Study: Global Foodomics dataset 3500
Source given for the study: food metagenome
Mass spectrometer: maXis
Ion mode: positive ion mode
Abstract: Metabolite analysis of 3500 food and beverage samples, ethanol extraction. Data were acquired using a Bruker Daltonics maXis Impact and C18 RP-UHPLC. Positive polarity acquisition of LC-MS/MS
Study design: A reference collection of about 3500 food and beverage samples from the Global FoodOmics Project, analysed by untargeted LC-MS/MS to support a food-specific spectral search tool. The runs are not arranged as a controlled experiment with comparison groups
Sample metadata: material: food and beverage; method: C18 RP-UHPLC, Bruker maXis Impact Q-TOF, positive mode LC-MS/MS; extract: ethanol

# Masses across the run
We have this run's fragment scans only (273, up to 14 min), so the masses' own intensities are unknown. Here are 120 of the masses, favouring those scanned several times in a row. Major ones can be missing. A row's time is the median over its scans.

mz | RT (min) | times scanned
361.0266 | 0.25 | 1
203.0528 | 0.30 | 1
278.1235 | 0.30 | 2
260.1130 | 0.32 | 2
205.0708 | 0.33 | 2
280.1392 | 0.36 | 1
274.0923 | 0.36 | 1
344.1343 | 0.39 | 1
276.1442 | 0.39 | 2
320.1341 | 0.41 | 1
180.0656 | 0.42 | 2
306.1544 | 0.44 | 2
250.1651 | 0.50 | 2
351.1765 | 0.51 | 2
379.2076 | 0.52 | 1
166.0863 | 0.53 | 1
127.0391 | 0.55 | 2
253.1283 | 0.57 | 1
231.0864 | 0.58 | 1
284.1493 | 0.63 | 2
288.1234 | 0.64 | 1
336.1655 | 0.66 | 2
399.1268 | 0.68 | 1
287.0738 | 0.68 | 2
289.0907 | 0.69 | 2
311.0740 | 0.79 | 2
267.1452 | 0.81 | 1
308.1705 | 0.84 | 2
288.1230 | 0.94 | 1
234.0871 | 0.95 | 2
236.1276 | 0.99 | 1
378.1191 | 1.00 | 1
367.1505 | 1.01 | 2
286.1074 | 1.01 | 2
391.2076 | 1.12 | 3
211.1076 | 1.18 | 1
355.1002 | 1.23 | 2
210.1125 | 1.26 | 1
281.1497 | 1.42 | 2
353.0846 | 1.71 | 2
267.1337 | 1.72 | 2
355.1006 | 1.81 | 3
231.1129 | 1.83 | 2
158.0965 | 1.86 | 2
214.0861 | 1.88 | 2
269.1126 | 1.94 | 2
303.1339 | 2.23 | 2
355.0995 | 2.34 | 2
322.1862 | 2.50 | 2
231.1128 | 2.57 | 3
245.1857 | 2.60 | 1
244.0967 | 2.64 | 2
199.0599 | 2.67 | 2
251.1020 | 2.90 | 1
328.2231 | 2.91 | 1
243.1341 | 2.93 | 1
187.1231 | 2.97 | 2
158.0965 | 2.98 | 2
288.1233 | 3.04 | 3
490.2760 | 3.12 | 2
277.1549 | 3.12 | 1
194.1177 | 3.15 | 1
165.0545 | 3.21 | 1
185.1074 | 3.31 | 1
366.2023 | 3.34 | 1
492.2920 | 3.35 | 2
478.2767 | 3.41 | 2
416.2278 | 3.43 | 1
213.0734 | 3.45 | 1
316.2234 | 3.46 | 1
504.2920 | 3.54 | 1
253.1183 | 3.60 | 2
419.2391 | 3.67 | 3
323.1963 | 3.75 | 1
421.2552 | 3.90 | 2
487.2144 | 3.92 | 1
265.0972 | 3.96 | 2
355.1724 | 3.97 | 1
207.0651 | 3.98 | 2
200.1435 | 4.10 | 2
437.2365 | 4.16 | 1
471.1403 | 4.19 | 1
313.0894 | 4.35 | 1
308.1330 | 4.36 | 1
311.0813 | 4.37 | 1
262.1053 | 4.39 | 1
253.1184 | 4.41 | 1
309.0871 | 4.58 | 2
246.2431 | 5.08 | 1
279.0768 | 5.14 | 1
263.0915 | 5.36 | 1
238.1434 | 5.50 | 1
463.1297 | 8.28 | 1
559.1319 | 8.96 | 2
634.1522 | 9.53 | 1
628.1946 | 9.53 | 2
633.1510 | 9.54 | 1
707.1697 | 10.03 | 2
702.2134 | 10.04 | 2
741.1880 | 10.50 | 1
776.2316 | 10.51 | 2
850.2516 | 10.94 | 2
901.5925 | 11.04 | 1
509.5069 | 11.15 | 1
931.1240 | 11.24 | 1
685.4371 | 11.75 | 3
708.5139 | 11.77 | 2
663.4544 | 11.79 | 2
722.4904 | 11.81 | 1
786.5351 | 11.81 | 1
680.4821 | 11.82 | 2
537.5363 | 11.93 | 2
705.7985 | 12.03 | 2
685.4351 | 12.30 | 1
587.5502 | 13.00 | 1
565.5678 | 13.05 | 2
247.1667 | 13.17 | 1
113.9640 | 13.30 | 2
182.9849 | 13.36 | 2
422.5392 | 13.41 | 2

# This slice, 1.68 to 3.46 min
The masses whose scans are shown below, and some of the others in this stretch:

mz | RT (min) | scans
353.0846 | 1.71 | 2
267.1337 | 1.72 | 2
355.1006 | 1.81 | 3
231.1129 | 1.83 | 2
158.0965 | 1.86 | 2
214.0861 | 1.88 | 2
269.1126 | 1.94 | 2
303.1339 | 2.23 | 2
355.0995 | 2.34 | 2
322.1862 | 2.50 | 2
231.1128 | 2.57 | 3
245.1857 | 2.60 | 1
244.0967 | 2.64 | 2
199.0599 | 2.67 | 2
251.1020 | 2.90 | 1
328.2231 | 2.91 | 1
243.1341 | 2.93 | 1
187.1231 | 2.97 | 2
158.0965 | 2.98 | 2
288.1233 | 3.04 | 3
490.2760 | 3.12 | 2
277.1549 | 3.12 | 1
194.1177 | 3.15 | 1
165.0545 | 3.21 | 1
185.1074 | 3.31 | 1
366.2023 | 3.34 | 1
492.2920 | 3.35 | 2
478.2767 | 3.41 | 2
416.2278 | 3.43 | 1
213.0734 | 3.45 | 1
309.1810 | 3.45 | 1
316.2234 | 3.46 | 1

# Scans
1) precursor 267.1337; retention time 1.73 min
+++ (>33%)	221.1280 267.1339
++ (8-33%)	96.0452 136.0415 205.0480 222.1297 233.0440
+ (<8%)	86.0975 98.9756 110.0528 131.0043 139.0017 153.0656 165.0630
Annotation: Precursor loses CH2O2 to 221.1280. Formula candidates: C13H19N2O4+ 0.72. If right, neutral C13H18N2O4, [M+H]+. Assuming C13H19N2O4+: assigned product ions: 221.1280 C12H17N2O2+, 153.0656 C7H9N2O2+, 96.0452 C5H6NO+, 86.0975 C5H12N+. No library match.

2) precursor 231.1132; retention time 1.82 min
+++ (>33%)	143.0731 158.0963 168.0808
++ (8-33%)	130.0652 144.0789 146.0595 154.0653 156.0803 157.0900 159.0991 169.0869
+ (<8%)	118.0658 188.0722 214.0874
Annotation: Neutral formula C13H14N2O2 ([M+H]+); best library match Tetrahydroharman-3-carboxylic acid, SMILES CC1NC(C(=O)O)Cc2c1[nH]c1ccccc21. Stereochemistry is not determined.
Peak assignments:
118.0658 C8H8N+
130.0652 C9H8N+ indolylmethyl (quinolinium)
143.0731 C10H9N+•
146.0595 C9H8NO+ loss of C4H7NO
154.0653 C11H8N+ loss of C2H7NO2
156.0803 C11H10N+ loss of C2H5NO2
158.0963 C11H12N+ loss of C2H3NO2
168.0808 C12H10N+ loss of CH5NO2
214.0874 C13H12NO2+ loss of NH3

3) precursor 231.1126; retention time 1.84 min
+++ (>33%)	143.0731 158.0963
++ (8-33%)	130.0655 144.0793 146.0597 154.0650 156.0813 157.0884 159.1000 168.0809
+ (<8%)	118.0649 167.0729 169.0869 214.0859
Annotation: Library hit: Tetrahydroharman-3-carboxylic acid; C13H14N2O2; [M+H]+; CC1NC(C(=O)O)Cc2c1[nH]c1ccccc21.
Peak assignments:
118.0649 C8H8N+
130.0655 C9H8N+ indolylmethyl (quinolinium)
143.0731 C10H9N+•
146.0597 C9H8NO+ loss of C4H7NO
154.0650 C11H8N+ loss of C2H7NO2
156.0813 C11H10N+ loss of C2H5NO2
157.0884 C11H11N+•
158.0963 C11H12N+ loss of C2H3NO2
168.0809 C12H10N+ loss of CH5NO2
214.0859 C13H12NO2+ loss of NH3

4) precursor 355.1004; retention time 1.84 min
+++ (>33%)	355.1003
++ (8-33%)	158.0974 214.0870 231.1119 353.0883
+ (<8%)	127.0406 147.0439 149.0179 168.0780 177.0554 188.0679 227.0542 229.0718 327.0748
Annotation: Tentative composition C16H19O9+. This scan alone may not settle the call.

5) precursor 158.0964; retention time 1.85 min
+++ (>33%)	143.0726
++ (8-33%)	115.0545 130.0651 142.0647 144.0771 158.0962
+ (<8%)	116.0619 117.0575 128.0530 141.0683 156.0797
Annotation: Ion formula C11H12N+; adduct and structure open. Possibly formed in the source. Confidence 1.00.
Peak assignments:
115.0545 C9H7+ loss of C2H5N
130.0651 C9H8N+ loss of C2H4
142.0647 C10H8N+ loss of CH4
143.0726 C10H9N+•
158.0962 C11H12N+ precursor

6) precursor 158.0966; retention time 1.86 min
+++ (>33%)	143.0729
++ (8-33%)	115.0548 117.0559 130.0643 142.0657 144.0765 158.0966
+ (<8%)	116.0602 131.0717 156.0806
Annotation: Ion formula C11H12N+; adduct and structure open. Possibly formed in the source. Confidence 1.00.
Peak assignments:
115.0548 C9H7+ loss of C2H5N
130.0643 C9H8N+ loss of C2H4
142.0657 C10H8N+ loss of CH4
143.0729 C10H9N+•
158.0966 C11H12N+ precursor

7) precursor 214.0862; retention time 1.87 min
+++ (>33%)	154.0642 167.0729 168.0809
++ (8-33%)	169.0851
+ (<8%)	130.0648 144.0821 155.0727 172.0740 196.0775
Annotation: Comes out with scan 2, and together they fit one molecule, C13H14N2O2, as [M+H]+ there and [M+H-NH3]+ here. That would make the ion C13H12NO2+.
Peak assignments:
130.0648 C9H8N+ loss of C4H4O2
167.0729 C12H9N+•
168.0809 C12H10N+ loss of CH2O2
Chance of each structure for C13H11NO2 [M+H]+:
5-(1H-indol-3-yl)penta-2,4-dienoic acid, O=C(O)C=CC=Cc1c[nH]c2ccccc12 0.05
2-(3H-pyrrolo[1,2-a]indol-3-yl)acetic acid, O=C(O)CC1C=Cn2c1cc1ccccc12 0.05
none of these 0.90

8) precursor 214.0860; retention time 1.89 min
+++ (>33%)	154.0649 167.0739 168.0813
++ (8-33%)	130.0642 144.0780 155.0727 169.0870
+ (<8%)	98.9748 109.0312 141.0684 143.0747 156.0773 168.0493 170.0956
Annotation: Appears at about the same time as scan 2, and the two masses fit one molecule, C13H14N2O2, as [M+H]+ there and [M+H-NH3]+ here. The ion is then C13H12NO2+.
Peak assignments:
154.0649 C11H8N+ loss of C2H4O2
155.0727 C11H9N+•
167.0739 C12H9N+•
168.0813 C12H10N+ loss of CH2O2
170.0956 C12H12N+ loss of CO2
Chance of each structure for C13H11NO2 [M+H]+:
5-(1H-indol-3-yl)penta-2,4-dienoic acid, O=C(O)C=CC=Cc1c[nH]c2ccccc12 0.05
2-(3H-pyrrolo[1,2-a]indol-3-yl)acetic acid, O=C(O)CC1C=Cn2c1cc1ccccc12 0.05
none of these 0.90

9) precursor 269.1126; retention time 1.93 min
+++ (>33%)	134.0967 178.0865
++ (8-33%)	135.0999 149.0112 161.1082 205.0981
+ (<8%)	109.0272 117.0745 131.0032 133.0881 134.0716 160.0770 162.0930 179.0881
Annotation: Ion C12H17N2O5+, likely [M+H]+ of C12H16N2O5; structure open. Confidence 0.92.
Peak assignments:
134.0967 C9H12N+
161.1082 C10H13N2+
178.0865 C10H12NO2+ loss of C2H5NO3
205.0981 C11H13N2O2+ loss of CH2O2 + H2O
Chance of each structure for C12H16N2O5 [M+H]+:
NC(CCCCn1c(C=O)ccc1C(=O)O)C(=O)O (in silico) 0.19
none of these 0.81

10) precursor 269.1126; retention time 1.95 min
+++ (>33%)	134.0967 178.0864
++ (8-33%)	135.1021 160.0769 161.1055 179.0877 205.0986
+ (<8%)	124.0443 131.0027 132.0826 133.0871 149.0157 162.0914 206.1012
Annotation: Ion C12H17N2O5+, likely [M+H]+ of C12H16N2O5; structure open. Confidence 0.93. Likely class: Carboxylic acids and derivatives.
Peak assignments:
134.0967 C9H12N+
162.0914 C10H12NO+
178.0864 C10H12NO2+ loss of C2H5NO3
Chance of each structure for C12H16N2O5 [M+H]+:
NC(CCCCn1c(C=O)ccc1C(=O)O)C(=O)O (in silico) 0.19
none of these 0.81

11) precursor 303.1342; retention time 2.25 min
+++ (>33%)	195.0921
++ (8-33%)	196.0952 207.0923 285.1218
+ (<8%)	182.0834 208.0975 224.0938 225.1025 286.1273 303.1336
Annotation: [M+H]+ of C16H18N2O4; best candidate, uncertain: Aspergillspin B, OCC(O)C(O)CC(O)c1nccc2c1[nH]c1ccccc12. Confidence 0.63.
Peak assignments:
195.0921 C13H11N2+
207.0923 C14H11N2+
208.0975 C11H14NO3+ loss of C5H5NO
225.1025 C14H13N2O+ loss of C2H6O3
303.1336 C16H19N2O4+ precursor
Chance of each structure for C16H18N2O4 [M+H]+:
Aspergillspin B, OCC(O)C(O)CC(O)c1nccc2c1[nH]c1ccccc12 0.63
none of these 0.37

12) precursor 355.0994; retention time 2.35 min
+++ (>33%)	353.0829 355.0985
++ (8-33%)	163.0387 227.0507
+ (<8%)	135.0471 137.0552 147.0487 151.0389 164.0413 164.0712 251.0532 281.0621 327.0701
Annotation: Formula candidates: C12H23N2O6S2+ 0.35. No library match.

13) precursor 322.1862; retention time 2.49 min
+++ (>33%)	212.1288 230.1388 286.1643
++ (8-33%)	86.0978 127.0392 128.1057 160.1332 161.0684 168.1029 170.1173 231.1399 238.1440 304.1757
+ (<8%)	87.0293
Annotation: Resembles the [M+H]+ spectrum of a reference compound (CC(C)(C)C(N)C(=O)OCC(=O)C(O)C(O)C(O)CO, m/z 294.1547); the precursor differs by +C2H4. That gives C14H27NO7 ([M+H]+). The scaffold is a hypothesis.
Peak assignments:
160.1332 C8H18NO2+
168.1029 C9H14NO2+
170.1173 C9H16NO2+
212.1288 C11H18NO3+
230.1388 C11H20NO4+ loss of C3H8O3
238.1440 C13H20NO3+
286.1643 C14H24NO5+ loss of 2 H2O
304.1757 C14H26NO6+ loss of H2O

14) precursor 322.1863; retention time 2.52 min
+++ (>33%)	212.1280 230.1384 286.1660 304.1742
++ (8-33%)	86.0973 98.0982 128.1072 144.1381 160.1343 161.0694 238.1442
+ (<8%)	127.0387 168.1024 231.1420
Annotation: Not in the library, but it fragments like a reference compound (CC(C)(C)C(N)C(=O)OCC(=O)C(O)C(O)C(O)CO) offset by +28.0313 = +C2H4. Ion C14H28NO7+, neutral C14H27NO7. The scaffold is a hypothesis.
Peak assignments:
86.0973 C5H12N+
128.1072 C7H14NO+
144.1381 C8H18NO+
160.1343 C8H18NO2+
168.1024 C9H14NO2+
212.1280 C11H18NO3+
230.1384 C11H20NO4+ loss of C3H8O3
238.1442 C13H20NO3+
286.1660 C14H24NO5+ loss of 2 H2O
304.1742 C14H26NO6+ loss of H2O

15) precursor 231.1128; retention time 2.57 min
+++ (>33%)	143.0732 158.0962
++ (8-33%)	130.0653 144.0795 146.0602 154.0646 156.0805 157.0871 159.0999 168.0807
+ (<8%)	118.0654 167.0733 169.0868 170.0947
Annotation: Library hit: Tetrahydroharman-3-carboxylic acid; C13H14N2O2; [M+H]+; CC1NC(C(=O)O)Cc2c1[nH]c1ccccc21.
Peak assignments:
118.0654 C8H8N+
130.0653 C9H8N+ indolylmethyl (quinolinium)
143.0732 C10H9N+•
146.0602 C9H8NO+ loss of C4H7NO
154.0646 C11H8N+ loss of C2H7NO2
156.0805 C11H10N+ loss of C2H5NO2
158.0962 C11H12N+ loss of C2H3NO2
168.0807 C12H10N+ loss of CH5NO2

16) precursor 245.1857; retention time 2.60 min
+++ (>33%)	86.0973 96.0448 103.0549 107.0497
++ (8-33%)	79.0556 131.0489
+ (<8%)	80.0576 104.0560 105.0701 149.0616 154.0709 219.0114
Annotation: [M+H]+ of C12H24N2O3; a weak lead is Leucylleucine, CC(C)CC(N)C(=O)NC(CC(C)C)C(=O)O or something close to it. Confidence 0.60. Likely class: Carboxylic acids and derivatives. This scan alone may not settle the call.
Peak assignments:
86.0973 C5H12N+
96.0448 C5H6NO+
103.0549 C8H7+
105.0701 C8H9+
107.0497 C7H7O+
131.0489 C9H7O+
Chance of each structure for C12H24N2O3 [M+H]+:
Leucylleucine, CC(C)CC(N)C(=O)NC(CC(C)C)C(=O)O 0.10
Isoleucylisoleucine, CCC(C)C(N)C(=O)NC(C(=O)O)C(C)CC 0.05
H-Leu-Ile-OH, CCC(C)C(NC(=O)C(N)CC(C)C)C(=O)O 0.05
H-Ile-Leu-OH, CCC(C)C(N)C(=O)NC(CC(C)C)C(=O)O 0.03
none of these 0.77

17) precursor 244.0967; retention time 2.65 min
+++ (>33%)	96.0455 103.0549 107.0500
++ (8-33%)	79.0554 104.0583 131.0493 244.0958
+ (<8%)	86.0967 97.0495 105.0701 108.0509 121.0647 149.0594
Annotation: Ion formula C14H14NO3+; adduct and structure open. Confidence 0.94.
Peak assignments:
96.0455 C5H6NO+
103.0549 C8H7+
105.0701 C8H9+
107.0500 C7H7O+
121.0647 C8H9O+
131.0493 C9H7O+
244.0958 C14H14NO3+ precursor

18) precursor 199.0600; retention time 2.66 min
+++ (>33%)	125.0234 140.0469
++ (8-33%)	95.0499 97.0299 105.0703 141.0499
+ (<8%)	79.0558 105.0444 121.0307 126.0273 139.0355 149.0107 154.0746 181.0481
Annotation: [M+H]+ of C9H10O5; best candidate, uncertain: Syringic acid, COc1cc(C(=O)O)cc(OC)c1O. This spectrum alone may not be enough to confirm it. Confidence 0.51.
Peak assignments:
95.0499 C6H7O+
125.0234 C6H5O3+ loss of C3H6O2
140.0469 C7H8O3+•
Chance of each structure for C9H10O5 [M+H]+:
Syringic acid, COc1cc(C(=O)O)cc(OC)c1O 0.51
none of these 0.49

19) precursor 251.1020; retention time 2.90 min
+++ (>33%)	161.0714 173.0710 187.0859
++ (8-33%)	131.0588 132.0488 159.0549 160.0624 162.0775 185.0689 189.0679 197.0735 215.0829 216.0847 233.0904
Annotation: Ion C12H15N2O4+, likely [M+H]+ of C12H14N2O4; structure open. Confidence 0.98.
Peak assignments:
159.0549 C9H7N2O+ loss of C3H8O3
160.0624 C9H8N2O+•
161.0714 C9H9N2O+ loss of C3H6O3
173.0710 C10H9N2O+ loss of C2H6O3
185.0689 C8H11NO4+•
187.0859 C11H11N2O+ loss of CH2O2 + H2O
215.0829 C12H11N2O2+ loss of 2 H2O
Chance of each structure for C12H14N2O4 [M+H]+:
2-(furan-2-yl)-5-(2S,3S,4-trihydroxybutyl)pyrazine, OCC(O)C(O)Cc1cnc(-c2ccco2)cn1 0.19
OCC(O)C(O)C(O)c1cnc2ccccc2n1 0.12
2-(furan-2-yl)-6-(2S,3S,4-trihydroxybutyl)pyrazine, OCC(O)C(O)Cc1cncc(-c2ccco2)n1 0.09
none of these 0.60

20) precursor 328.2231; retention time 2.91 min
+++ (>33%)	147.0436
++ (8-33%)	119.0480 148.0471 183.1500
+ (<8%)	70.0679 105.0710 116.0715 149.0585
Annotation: Ion C16H30N3O4+, likely [M+H]+ of C16H29N3O4; structure open. This scan alone may not settle the call. Confidence 0.87.
Peak assignments:
116.0715 C5H10NO2+
119.0480 C6H5N3+•
147.0436 C9H7O2+
183.1500 C10H19N2O+
Chance of each structure for C16H29N3O4 [M+H]+:
Ile-Pro-Val, CCC(C)C(N)C(=O)N1CCCC1C(=O)NC(C(=O)O)C(C)C 0.24
Leu-Pro-Val, CC(C)CC(N)C(=O)N1CCCC1C(=O)NC(C(=O)O)C(C)C 0.08
CCC(C)C(NC(=O)C1CCCN1C(=O)C(N)C(C)C)C(=O)O 0.03
none of these 0.65

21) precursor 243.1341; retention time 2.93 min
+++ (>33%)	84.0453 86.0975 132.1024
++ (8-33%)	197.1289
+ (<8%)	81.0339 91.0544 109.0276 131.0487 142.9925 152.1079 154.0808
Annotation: Ion formula C11H19N2O4+; adduct and structure open. Confidence 1.00.
Peak assignments:
81.0339 C5H5O+
84.0453 C4H6NO+
91.0544 C7H7+
109.0276 C6H5O2+
131.0487 C9H7O+
132.1024 C6H14NO2+
152.1079 C9H14NO+ loss of C2H5NO3
197.1289 C10H17N2O2+ loss of CH2O2

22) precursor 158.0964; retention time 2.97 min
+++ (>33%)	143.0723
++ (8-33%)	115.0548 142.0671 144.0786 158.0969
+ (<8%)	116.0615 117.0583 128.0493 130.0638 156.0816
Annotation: Ion formula C11H12N+; adduct and structure open. Possibly formed in the source. Confidence 1.00.
Peak assignments:
115.0548 C9H7+ loss of C2H5N
143.0723 C10H9N+•
158.0969 C11H12N+ precursor

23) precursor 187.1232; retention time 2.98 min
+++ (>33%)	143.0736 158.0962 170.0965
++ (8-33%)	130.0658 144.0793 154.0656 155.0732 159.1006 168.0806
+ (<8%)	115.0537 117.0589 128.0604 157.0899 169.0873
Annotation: [M+H]+ of C12H14N2; best candidate, uncertain: Tetrahydroharman, CC1NCCc2c1[nH]c1ccccc21. Confidence 0.63.
Peak assignments:
115.0537 C9H7+ loss of C3H8N2
130.0658 C9H8N+ loss of C3H7N
143.0736 C10H9N+•
155.0732 C11H9N+•
158.0962 C11H12N+ loss of CH3N
170.0965 C12H12N+ loss of NH3
Chance of each structure for C12H14N2 [M+H]+:
Tetrahydroharman, CC1NCCc2c1[nH]c1ccccc21 0.63
1-methyl-2,3,4,5-tetrahydro-1H-pyrido[4,3-b]indole, CC1NCCc2[nH]c3ccccc3c21 0.06
none of these 0.31

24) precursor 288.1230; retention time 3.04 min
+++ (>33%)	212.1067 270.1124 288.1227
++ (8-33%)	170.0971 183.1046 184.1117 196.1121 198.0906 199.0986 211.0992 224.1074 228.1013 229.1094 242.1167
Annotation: Ion C16H18NO4+, likely [M+H]+ of C16H17NO4; structure open. Confidence 0.94.
Peak assignments:
170.0971 C12H12N+
183.1046 C13H13N+•
184.1117 C13H14N+
196.1121 C14H14N+ loss of C2H4O4
198.0906 C13H12NO+ loss of C3H6O3
199.0986 C13H13NO+•
211.0992 C14H13NO+•
212.1067 C14H14NO+ loss of C2H4O3
224.1074 C15H14NO+ loss of CH2O2 + H2O
228.1013 C14H14NO2+ loss of C2H4O2
229.1094 C14H15NO2+•
242.1167 C15H16NO2+ loss of CH2O2
270.1124 C16H16NO3+ loss of H2O
288.1227 C16H18NO4+ precursor

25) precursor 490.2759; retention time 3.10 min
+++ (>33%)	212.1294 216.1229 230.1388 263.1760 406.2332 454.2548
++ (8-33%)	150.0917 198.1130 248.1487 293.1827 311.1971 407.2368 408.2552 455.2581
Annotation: Ion C22H40N3O9+, likely [M+H]+ of C22H39N3O9; structure open. Confidence 0.91. Likely class: Carboxylic acids and derivatives.
Peak assignments:
150.0917 C9H12NO+
198.1130 C10H16NO3+
212.1294 C11H18NO3+
216.1229 C10H18NO4+
230.1388 C11H20NO4+
248.1487 C11H22NO5+
263.1760 C15H23N2O2+
311.1971 C16H27N2O4+
406.2332 C21H32N3O5+
454.2548 C22H36N3O7+ loss of 2 H2O

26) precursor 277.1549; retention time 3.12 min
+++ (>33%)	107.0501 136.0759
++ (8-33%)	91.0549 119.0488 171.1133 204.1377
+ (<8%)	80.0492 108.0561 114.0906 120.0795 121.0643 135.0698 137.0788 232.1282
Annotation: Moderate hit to Cyclo(Tyr-Leu), CC(C)CC1NC(=O)C(Cc2ccc(O)cc2)NC1=O; C15H20N2O3 as [M+H]+. The formula is firmer than the structure.
Peak assignments:
91.0549 C7H7+
107.0501 C7H7O+
114.0906 C6H12NO+
119.0488 C8H7O+
121.0643 C8H9O+
136.0759 C8H10NO+
171.1133 C8H15N2O2+
204.1377 C13H18NO+ loss of C2H3NO2

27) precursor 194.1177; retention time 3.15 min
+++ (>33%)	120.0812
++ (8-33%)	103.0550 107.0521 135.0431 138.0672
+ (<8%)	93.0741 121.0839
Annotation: [M+H]+ of C11H15NO2; best candidate, uncertain: Ethyl L-phenylalanate, CCOC(=O)C(N)Cc1ccccc1. Confidence 0.63. Likely class: Carboxylic acids and derivatives.
Peak assignments:
103.0550 C8H7+ loss of C3H9NO2
120.0812 C8H10N+ loss of C3H6O2
138.0672 C8H10O2+•
Chance of each structure for C11H15NO2 [M+H]+:
Ethyl L-phenylalanate, CCOC(=O)C(N)Cc1ccccc1 0.63
none of these 0.37

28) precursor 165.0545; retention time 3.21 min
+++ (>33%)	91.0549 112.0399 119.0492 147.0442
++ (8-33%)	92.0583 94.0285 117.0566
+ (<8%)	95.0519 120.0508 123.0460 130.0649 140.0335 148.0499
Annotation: Ion formula C9H9O3+; adduct and structure open. Confidence 1.00.
Peak assignments:
91.0549 C7H7+ loss of C2H2O3
119.0492 C8H7O+ loss of CH2O2
147.0442 C9H7O2+ loss of H2O

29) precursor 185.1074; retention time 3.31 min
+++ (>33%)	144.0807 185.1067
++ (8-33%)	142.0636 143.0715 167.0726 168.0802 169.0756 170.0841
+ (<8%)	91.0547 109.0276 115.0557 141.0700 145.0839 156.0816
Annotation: Ion formula C12H13N2+; adduct and structure open. Confidence 1.00.
Peak assignments:
91.0547 C7H7+ loss of C5H6N2
141.0700 C11H9+ loss of CH4N2
144.0807 C10H10N+ loss of C2H3N
156.0816 C11H10N+ loss of CH3N
167.0726 C12H9N+•
168.0802 C12H10N+ loss of NH3
169.0756 C11H9N2+ loss of CH4
170.0841 C11H10N2+•
185.1067 C12H13N2+ precursor

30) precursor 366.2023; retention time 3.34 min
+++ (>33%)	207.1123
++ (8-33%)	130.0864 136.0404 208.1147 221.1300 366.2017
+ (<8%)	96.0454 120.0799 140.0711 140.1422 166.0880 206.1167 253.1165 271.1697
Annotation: Tentative composition C18H28N3O5+. Confidence 0.61.
Peak assignments:
96.0454 C5H6NO+
130.0864 C6H12NO2+
136.0404 C7H6NO2+
207.1123 C11H15N2O2+
221.1300 C12H17N2O2+
366.2017 C18H28N3O5+ precursor
Chance of each structure for C18H27N3O5 [M+H]+:
Ser-Phe-Ile, CCC(C)C(NC(=O)C(Cc1ccccc1)NC(=O)C(N)CO)C(=O)O 0.05
Tyr-Ala-Leu, CC(C)CC(NC(=O)C(C)NC(=O)C(N)Cc1ccc(O)cc1)C(=O)O 0.04
Ala-Tyr-Ile, CCC(C)C(NC(=O)C(Cc1ccc(O)cc1)NC(=O)C(C)N)C(=O)O 0.03
none of these 0.88

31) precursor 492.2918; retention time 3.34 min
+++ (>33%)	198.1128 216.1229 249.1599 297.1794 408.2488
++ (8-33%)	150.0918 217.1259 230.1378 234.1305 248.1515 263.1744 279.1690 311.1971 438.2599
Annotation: Precursor loses 3 H2O to 438.2599. Small ions: 150.0918 C9H12NO+. Formula: undetermined. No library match.

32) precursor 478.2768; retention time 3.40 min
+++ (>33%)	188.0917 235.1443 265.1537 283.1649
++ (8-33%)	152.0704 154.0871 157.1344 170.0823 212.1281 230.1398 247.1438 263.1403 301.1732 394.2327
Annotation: Small ions: 170.0823 C8H12NO3+, 157.1344 C8H17N2O+, 154.0871 C8H12NO2+. Formula: undetermined. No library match.

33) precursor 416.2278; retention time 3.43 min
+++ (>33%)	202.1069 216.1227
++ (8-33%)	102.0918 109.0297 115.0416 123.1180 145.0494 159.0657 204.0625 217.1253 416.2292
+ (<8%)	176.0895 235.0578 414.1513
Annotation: Ion C20H34NO8+, likely [M+H]+ of C20H33NO8; structure open. Confidence 0.94.
Peak assignments:
102.0918 C5H12NO+
145.0494 C6H9O4+
159.0657 C7H11O4+
202.1069 C9H16NO4+
216.1227 C10H18NO4+
416.2292 C20H34NO8+ precursor
Chance of each structure for C20H33NO8 [M+H]+:
COC(=O)CCC(=O)OCCN1C(C)(C)CC(OC(=O)CCC(=O)O)CC1(C)C (in silico) 0.17
none of these 0.83

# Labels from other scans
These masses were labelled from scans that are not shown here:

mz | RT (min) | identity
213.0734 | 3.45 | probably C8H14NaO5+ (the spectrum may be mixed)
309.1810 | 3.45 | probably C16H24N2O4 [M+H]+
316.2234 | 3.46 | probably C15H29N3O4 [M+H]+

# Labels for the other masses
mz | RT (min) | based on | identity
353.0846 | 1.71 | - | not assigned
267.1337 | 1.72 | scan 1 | not assigned
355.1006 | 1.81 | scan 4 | tentatively C16H19O9+
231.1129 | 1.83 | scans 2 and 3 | putatively Tetrahydroharman-3-carboxylic acid, C13H14N2O2 [M+H]+
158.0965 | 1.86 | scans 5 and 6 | C11H12N+
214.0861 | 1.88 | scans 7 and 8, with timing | probably [M+H-NH3]+ of the molecule that gives 231.1129 (putatively Tetrahydroharman-3-carboxylic acid)
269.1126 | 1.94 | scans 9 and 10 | probably C12H16N2O5 [M+H]+
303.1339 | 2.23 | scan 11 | tentatively Aspergillspin B, C16H18N2O4 [M+H]+
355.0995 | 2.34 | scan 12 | not assigned
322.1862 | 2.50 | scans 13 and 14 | probably C14H27NO7 [M+H]+
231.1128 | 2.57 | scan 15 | putatively Tetrahydroharman-3-carboxylic acid, C13H14N2O2 [M+H]+
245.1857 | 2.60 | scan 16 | tentatively Leucylleucine or an isomer, C12H24N2O3 [M+H]+
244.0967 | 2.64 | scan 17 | C14H14NO3+
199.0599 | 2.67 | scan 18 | tentatively Syringic acid, C9H10O5 [M+H]+
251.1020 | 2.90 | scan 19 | probably C12H14N2O4 [M+H]+
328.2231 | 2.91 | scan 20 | probably C16H29N3O4 [M+H]+
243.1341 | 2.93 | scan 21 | C11H19N2O4+
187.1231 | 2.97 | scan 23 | tentatively Tetrahydroharman, C12H14N2 [M+H]+
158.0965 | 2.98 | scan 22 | C11H12N+
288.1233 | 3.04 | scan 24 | probably C16H17NO4 [M+H]+
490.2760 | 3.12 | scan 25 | probably C22H39N3O9 [M+H]+
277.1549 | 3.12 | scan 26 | tentatively Cyclo(Tyr-Leu) or an isomer, C15H20N2O3 [M+H]+
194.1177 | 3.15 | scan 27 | tentatively Ethyl L-phenylalanate, C11H15NO2 [M+H]+
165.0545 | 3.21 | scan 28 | C9H9O3+
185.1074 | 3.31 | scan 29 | C12H13N2+
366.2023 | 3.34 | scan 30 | tentatively C18H28N3O5+
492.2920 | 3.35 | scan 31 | not assigned
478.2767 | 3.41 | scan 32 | not assigned
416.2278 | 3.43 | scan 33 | probably C20H33NO8 [M+H]+

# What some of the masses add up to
- At 1.83 min, 2 masses probably come from one molecule, putatively Tetrahydroharman-3-carboxylic acid (C13H14N2O2): 231.1129 [M+H]+ and 214.0861 [M+H-NH3]+.